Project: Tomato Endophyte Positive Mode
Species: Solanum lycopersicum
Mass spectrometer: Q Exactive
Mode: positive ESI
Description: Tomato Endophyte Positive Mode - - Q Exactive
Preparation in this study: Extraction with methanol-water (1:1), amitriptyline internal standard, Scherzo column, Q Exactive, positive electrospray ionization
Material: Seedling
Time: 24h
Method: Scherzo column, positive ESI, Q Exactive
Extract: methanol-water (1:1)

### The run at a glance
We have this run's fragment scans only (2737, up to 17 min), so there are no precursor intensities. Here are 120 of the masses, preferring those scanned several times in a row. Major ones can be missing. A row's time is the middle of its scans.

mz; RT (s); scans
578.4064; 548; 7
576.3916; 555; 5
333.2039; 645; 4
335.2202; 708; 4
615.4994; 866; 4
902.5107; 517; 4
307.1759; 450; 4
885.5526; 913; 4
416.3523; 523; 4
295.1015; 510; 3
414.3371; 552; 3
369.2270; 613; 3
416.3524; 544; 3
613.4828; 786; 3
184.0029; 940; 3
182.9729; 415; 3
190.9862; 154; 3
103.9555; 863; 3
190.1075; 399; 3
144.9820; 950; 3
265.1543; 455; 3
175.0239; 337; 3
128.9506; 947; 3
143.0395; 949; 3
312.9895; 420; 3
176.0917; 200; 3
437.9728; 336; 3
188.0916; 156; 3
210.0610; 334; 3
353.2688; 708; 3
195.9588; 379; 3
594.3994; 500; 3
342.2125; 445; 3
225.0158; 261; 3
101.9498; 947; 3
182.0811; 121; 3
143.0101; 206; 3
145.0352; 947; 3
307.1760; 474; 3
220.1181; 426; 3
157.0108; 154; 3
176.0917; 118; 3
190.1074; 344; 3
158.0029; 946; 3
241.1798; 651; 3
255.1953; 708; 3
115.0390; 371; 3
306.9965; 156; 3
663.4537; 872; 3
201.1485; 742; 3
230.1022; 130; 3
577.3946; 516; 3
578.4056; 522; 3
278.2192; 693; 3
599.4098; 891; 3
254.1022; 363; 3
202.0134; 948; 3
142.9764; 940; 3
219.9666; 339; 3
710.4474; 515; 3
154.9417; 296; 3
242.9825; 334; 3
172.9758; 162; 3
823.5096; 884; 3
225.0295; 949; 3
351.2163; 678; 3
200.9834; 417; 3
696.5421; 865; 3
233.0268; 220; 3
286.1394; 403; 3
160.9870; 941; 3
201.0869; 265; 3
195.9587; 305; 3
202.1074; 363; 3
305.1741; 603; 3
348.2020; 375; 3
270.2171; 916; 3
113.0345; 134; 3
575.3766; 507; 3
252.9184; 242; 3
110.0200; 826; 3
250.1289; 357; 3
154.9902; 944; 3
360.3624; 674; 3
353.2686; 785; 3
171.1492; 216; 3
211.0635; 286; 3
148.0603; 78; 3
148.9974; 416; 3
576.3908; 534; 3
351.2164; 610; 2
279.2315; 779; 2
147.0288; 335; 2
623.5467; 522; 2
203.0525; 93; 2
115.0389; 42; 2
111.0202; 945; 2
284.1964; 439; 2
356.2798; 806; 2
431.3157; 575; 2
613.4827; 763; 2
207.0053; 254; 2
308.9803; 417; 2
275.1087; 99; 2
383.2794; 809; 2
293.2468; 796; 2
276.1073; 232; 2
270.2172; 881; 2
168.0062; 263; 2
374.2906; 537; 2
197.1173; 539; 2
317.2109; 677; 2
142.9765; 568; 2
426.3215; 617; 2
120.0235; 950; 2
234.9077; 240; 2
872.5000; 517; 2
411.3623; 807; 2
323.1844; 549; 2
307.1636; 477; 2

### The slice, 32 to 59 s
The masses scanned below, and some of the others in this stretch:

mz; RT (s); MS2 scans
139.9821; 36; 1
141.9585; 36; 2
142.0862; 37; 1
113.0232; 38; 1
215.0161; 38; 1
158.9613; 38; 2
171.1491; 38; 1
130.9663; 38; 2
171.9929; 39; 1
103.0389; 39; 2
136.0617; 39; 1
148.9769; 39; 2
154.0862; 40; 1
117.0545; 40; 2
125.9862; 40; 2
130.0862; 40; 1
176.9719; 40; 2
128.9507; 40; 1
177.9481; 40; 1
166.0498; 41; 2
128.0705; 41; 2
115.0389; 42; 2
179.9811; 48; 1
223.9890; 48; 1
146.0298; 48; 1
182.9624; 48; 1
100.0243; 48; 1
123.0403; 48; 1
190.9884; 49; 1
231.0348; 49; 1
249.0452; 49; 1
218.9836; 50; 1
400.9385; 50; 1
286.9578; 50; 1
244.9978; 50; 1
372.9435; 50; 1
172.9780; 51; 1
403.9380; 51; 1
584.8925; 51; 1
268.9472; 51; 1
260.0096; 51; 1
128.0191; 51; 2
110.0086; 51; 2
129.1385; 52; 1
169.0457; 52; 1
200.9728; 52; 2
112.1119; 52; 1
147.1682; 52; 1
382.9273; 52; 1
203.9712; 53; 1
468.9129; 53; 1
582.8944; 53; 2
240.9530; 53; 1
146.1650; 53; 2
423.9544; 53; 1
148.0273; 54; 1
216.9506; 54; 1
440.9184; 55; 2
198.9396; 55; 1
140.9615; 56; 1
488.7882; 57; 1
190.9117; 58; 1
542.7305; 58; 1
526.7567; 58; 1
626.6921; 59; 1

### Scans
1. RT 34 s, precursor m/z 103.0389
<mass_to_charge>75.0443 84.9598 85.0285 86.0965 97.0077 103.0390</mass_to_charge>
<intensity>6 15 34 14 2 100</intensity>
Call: Losses from the precursor: H2O to 85.0285, CO to 75.0443. Small ions: 85.0285 C4H5O2+, 75.0443 C3H7O2+.

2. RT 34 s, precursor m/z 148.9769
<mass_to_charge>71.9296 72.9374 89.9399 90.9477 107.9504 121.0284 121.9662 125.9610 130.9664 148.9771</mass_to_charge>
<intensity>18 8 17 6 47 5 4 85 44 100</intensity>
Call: Probably not a sample metabolite as such: iron adduct ion, FeC2H7NO3+. Estimated probability 0.97.

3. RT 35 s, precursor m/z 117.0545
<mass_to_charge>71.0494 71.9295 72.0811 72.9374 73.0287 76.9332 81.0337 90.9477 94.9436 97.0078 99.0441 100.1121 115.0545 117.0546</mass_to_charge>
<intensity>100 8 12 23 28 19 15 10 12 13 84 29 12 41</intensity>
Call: Losses from the precursor: H2O to 99.0441, 2 H2O to 81.0337, CH2O2 to 71.0494. Ion C5H9O3+, likely [M+H]+ of C5H8O3; structure open. Estimated probability 0.73.

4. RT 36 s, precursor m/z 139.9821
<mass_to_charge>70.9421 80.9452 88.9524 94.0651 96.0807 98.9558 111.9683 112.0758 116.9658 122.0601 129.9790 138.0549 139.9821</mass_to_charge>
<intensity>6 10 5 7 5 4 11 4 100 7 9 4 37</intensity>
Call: Reads as inorganic or metal-containing ion. Estimated probability 0.80.

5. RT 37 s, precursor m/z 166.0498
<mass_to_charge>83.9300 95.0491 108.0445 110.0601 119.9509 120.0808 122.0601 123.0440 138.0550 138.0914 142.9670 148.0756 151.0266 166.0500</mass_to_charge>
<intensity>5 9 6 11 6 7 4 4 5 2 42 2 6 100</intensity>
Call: Losses from the precursor: CO to 138.0550. Ion C8H8NO3+, likely [M+H]+ of C8H7NO3; structure open.

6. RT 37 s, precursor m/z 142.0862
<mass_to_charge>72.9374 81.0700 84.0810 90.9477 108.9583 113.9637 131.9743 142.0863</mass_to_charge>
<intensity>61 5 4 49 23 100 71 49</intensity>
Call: Best ion formula, uncertain: C7H12NO2+. Much of the strong signal is not assigned to this ion.

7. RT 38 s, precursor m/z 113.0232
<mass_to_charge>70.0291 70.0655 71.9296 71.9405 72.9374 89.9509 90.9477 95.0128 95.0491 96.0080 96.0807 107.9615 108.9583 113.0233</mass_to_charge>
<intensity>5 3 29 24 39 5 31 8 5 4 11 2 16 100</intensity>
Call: Losses from the precursor: H2O to 95.0128. Ion C5H5O3+, likely [M+H]+ of C5H4O3; structure open. Much of the strong signal is not assigned to this ion.

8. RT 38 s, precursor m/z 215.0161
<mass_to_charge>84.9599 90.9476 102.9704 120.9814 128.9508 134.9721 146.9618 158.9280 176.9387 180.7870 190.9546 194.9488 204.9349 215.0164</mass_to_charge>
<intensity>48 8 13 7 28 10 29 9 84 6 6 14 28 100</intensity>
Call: Reads as inorganic or metal-containing ion. Estimated probability 0.80.

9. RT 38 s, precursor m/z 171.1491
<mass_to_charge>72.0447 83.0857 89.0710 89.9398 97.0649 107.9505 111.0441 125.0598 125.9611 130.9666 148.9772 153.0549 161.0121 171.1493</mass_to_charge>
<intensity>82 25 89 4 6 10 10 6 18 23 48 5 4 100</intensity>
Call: [M+H]+ of C9H18N2O; best candidate, uncertain: 3-Cyclohexyl-1,1-dimethylurea, CN(C)C(=O)NC1CCCCC1. A better scan would help confirm this. Estimated probability 0.51.
Structure candidates for C9H18N2O [M+H]+, most likely first:
- 3-Cyclohexyl-1,1-dimethylurea, CN(C)C(=O)NC1CCCCC1: 0.51
- none of these: 0.49

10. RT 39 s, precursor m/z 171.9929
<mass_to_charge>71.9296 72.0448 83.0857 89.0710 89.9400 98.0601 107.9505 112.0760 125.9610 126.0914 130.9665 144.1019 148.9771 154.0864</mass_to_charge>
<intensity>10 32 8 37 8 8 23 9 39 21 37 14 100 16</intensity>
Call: Probably not a sample metabolite as such: iron adduct ion, FeC4H8N2O2+. Estimated probability 0.90.

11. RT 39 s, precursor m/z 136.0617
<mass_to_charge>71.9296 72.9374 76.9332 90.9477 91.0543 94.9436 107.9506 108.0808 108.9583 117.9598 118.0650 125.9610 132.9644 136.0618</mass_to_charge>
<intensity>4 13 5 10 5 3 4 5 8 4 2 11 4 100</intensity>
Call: Best ion formula, uncertain: C5H6N5+.

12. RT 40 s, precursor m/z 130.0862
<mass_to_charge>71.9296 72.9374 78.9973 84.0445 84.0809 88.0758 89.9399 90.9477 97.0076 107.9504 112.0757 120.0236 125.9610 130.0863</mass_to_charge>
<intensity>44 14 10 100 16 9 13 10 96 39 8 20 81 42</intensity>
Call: Losses from the precursor: CH2O2 to 84.0809, C2H6O to 84.0445. Ion C6H12NO2+, likely [M+H]+ of C6H11NO2; structure open. Much of the strong signal is not assigned to this ion.

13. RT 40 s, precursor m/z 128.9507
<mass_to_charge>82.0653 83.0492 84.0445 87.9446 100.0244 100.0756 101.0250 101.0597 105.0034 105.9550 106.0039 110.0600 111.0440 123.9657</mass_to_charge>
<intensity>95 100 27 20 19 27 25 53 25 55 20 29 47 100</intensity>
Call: Unknown.

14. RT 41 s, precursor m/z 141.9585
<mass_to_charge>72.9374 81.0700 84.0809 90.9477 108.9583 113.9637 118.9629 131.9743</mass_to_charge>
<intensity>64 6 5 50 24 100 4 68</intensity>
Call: Reads as inorganic or metal-containing ion. Estimated probability 0.80.

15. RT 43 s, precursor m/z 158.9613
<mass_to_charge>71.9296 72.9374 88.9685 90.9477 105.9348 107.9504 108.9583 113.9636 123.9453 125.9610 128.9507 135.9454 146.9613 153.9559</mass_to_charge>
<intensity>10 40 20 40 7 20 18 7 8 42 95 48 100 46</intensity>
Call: Reads as salt cluster ion. Estimated probability 0.80.

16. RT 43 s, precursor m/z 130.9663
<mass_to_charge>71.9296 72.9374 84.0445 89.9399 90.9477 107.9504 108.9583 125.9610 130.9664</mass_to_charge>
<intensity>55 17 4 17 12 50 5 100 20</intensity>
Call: Reads as inorganic or metal-containing ion. Estimated probability 0.80.

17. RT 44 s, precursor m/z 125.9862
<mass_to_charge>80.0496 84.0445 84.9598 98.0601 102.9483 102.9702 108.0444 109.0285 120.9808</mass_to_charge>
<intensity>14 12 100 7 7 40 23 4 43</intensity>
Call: Probably not a sample metabolite as such: calcium adduct ion, CaC3H4NO2+. Estimated probability 0.65.

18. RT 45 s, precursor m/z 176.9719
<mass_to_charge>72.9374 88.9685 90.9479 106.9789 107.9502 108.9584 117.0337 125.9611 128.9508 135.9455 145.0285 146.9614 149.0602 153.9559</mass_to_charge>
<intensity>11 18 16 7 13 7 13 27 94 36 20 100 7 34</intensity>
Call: Probably not a sample metabolite as such: iron adduct ion, FeC4H6N2ONa+. Estimated probability 0.93.

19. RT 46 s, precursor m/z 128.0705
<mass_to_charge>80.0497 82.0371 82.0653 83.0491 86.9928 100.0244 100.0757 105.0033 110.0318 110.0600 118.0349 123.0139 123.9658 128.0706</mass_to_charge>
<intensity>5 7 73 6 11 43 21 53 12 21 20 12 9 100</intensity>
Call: Losses from the precursor: H2O to 110.0600, CO to 100.0757, CH2O2 to 82.0653. Composition C6H10NO2+; not identified further.

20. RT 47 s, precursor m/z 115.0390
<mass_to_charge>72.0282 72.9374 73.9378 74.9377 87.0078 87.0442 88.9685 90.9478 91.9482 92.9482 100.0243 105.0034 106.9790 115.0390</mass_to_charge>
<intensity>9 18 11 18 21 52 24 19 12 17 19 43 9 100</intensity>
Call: Losses from the precursor: CO to 87.0442, C2H4 to 87.0078. Small ions: 87.0442 C4H7O2+, 87.0078 C3H3O3+.

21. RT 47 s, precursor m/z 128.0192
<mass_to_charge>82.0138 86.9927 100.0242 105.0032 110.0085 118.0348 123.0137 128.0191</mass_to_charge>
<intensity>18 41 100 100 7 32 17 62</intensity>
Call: Probably not a sample metabolite as such: magnesium adduct ion, MgC3H6NO3+. Estimated probability 0.73.

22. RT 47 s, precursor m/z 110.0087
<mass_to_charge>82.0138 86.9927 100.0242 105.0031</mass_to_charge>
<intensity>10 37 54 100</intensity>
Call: Probably not a sample metabolite as such: magnesium adduct ion, MgC3H4NO2+. Estimated probability 0.96.

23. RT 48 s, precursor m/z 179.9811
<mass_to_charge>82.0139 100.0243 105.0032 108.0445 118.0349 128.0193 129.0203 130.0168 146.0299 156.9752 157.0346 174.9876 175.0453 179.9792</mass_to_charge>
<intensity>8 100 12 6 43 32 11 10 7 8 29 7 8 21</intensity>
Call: Losses from the precursor: SO3 to 100.0243.

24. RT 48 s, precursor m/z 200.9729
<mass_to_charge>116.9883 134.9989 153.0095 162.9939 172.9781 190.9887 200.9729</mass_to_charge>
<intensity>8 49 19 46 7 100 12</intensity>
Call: Probably not a sample metabolite as such: calcium adduct ion, CaC8H3NO3+. Estimated probability 0.88.

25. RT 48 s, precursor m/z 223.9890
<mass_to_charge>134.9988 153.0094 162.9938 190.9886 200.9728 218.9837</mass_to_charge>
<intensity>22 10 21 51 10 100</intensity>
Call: Reads as metal adduct ion. Estimated probability 0.58.

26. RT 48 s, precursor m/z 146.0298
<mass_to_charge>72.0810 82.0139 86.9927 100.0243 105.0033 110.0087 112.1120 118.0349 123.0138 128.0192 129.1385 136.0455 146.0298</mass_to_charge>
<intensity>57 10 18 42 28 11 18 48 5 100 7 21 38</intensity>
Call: Probably not a sample metabolite as such: magnesium adduct ion, MgC3H8NO4+. Estimated probability 0.55.

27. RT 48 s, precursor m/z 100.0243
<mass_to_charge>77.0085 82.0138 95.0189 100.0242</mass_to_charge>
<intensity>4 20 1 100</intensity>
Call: Probably not a sample metabolite as such: magnesium adduct ion, MgC2H6NO2+. Estimated probability 0.55.

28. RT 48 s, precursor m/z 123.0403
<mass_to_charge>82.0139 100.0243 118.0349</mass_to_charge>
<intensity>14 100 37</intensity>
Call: Probably not a sample metabolite as such: magnesium adduct ion, MgC4H7N2O+. Estimated probability 0.89.

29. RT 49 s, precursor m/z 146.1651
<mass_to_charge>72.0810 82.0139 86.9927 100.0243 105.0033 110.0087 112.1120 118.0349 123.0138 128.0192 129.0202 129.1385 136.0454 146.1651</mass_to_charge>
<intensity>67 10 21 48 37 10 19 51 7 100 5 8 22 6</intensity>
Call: [M+H]+ of C7H19N3, probably spermidine, NCCCCNCCCN. Much of the strong signal is not assigned to this ion.

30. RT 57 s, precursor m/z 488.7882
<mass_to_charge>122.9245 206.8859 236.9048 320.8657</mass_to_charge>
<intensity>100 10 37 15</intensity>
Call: Reads as inorganic or metal-containing ion. Estimated probability 0.80.

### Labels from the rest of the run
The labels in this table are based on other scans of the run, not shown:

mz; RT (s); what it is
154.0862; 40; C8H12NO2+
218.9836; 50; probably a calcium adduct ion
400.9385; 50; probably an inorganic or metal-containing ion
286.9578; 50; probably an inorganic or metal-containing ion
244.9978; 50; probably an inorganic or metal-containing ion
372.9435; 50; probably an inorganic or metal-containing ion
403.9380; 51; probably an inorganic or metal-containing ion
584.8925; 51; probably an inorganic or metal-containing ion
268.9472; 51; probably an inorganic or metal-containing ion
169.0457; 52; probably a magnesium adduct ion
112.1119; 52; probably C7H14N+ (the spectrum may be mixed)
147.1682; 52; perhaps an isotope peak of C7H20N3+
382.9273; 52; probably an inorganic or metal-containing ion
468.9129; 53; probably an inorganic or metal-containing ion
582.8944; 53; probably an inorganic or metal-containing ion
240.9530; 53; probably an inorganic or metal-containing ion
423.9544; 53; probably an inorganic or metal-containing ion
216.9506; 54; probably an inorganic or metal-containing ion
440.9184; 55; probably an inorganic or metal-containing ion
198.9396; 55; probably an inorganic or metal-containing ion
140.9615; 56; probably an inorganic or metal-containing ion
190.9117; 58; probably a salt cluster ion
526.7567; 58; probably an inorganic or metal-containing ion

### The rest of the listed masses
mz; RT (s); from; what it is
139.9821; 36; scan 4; probably an inorganic or metal-containing ion
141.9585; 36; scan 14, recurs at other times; probably an inorganic or metal-containing ion (perhaps background, or a peak's tail)
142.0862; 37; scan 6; tentatively C7H12NO2+ (the spectrum may be mixed)
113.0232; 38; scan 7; probably C5H4O3 [M+H]+ (the spectrum may be mixed)
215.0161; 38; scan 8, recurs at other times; probably an inorganic or metal-containing ion (perhaps background, or a peak's tail)
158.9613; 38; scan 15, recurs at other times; probably a salt cluster ion (perhaps background, or a peak's tail)
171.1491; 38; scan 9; tentatively 3-Cyclohexyl-1,1-dimethylurea, C9H18N2O [M+H]+
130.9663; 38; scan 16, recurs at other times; probably an inorganic or metal-containing ion (perhaps background, or a peak's tail)
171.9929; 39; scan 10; probably an iron adduct ion
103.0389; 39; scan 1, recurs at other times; no label (perhaps background, or a peak's tail)
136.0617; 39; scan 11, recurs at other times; tentatively C5H6N5+ (perhaps background, or a peak's tail)
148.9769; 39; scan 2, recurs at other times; probably an iron adduct ion (perhaps background, or a peak's tail)
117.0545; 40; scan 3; probably C5H8O3 [M+H]+
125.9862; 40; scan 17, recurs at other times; probably a calcium adduct ion (perhaps background, or a peak's tail)
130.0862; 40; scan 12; probably C6H11NO2 [M+H]+ (the spectrum may be mixed)
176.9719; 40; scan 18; probably an iron adduct ion
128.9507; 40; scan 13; no label
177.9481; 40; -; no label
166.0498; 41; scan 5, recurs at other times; probably C8H7NO3 [M+H]+ (perhaps background, or a peak's tail)
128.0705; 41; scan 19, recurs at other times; probably C6H10NO2+ (perhaps background, or a peak's tail)
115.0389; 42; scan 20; no label
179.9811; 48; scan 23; no label
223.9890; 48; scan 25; probably a metal adduct ion
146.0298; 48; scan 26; probably a magnesium adduct ion
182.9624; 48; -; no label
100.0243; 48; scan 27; probably a magnesium adduct ion
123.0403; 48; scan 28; probably a magnesium adduct ion
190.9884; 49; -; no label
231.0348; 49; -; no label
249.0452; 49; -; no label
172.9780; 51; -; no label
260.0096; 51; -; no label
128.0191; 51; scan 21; probably a magnesium adduct ion
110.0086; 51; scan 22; probably a magnesium adduct ion
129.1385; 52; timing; probably [M+H-NH3]+ of the molecule that gives 146.1650 (likely spermidine)
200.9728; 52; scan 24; probably a calcium adduct ion
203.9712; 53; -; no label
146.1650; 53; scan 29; likely spermidine, C7H19N3 [M+H]+ (the spectrum may be mixed)
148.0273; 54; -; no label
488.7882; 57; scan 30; probably an inorganic or metal-containing ion
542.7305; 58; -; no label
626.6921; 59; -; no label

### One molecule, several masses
- At 53 s, 2 masses probably come from one molecule, likely spermidine (C7H19N3): 146.1650 [M+H]+ and 129.1385 [M+H-NH3]+.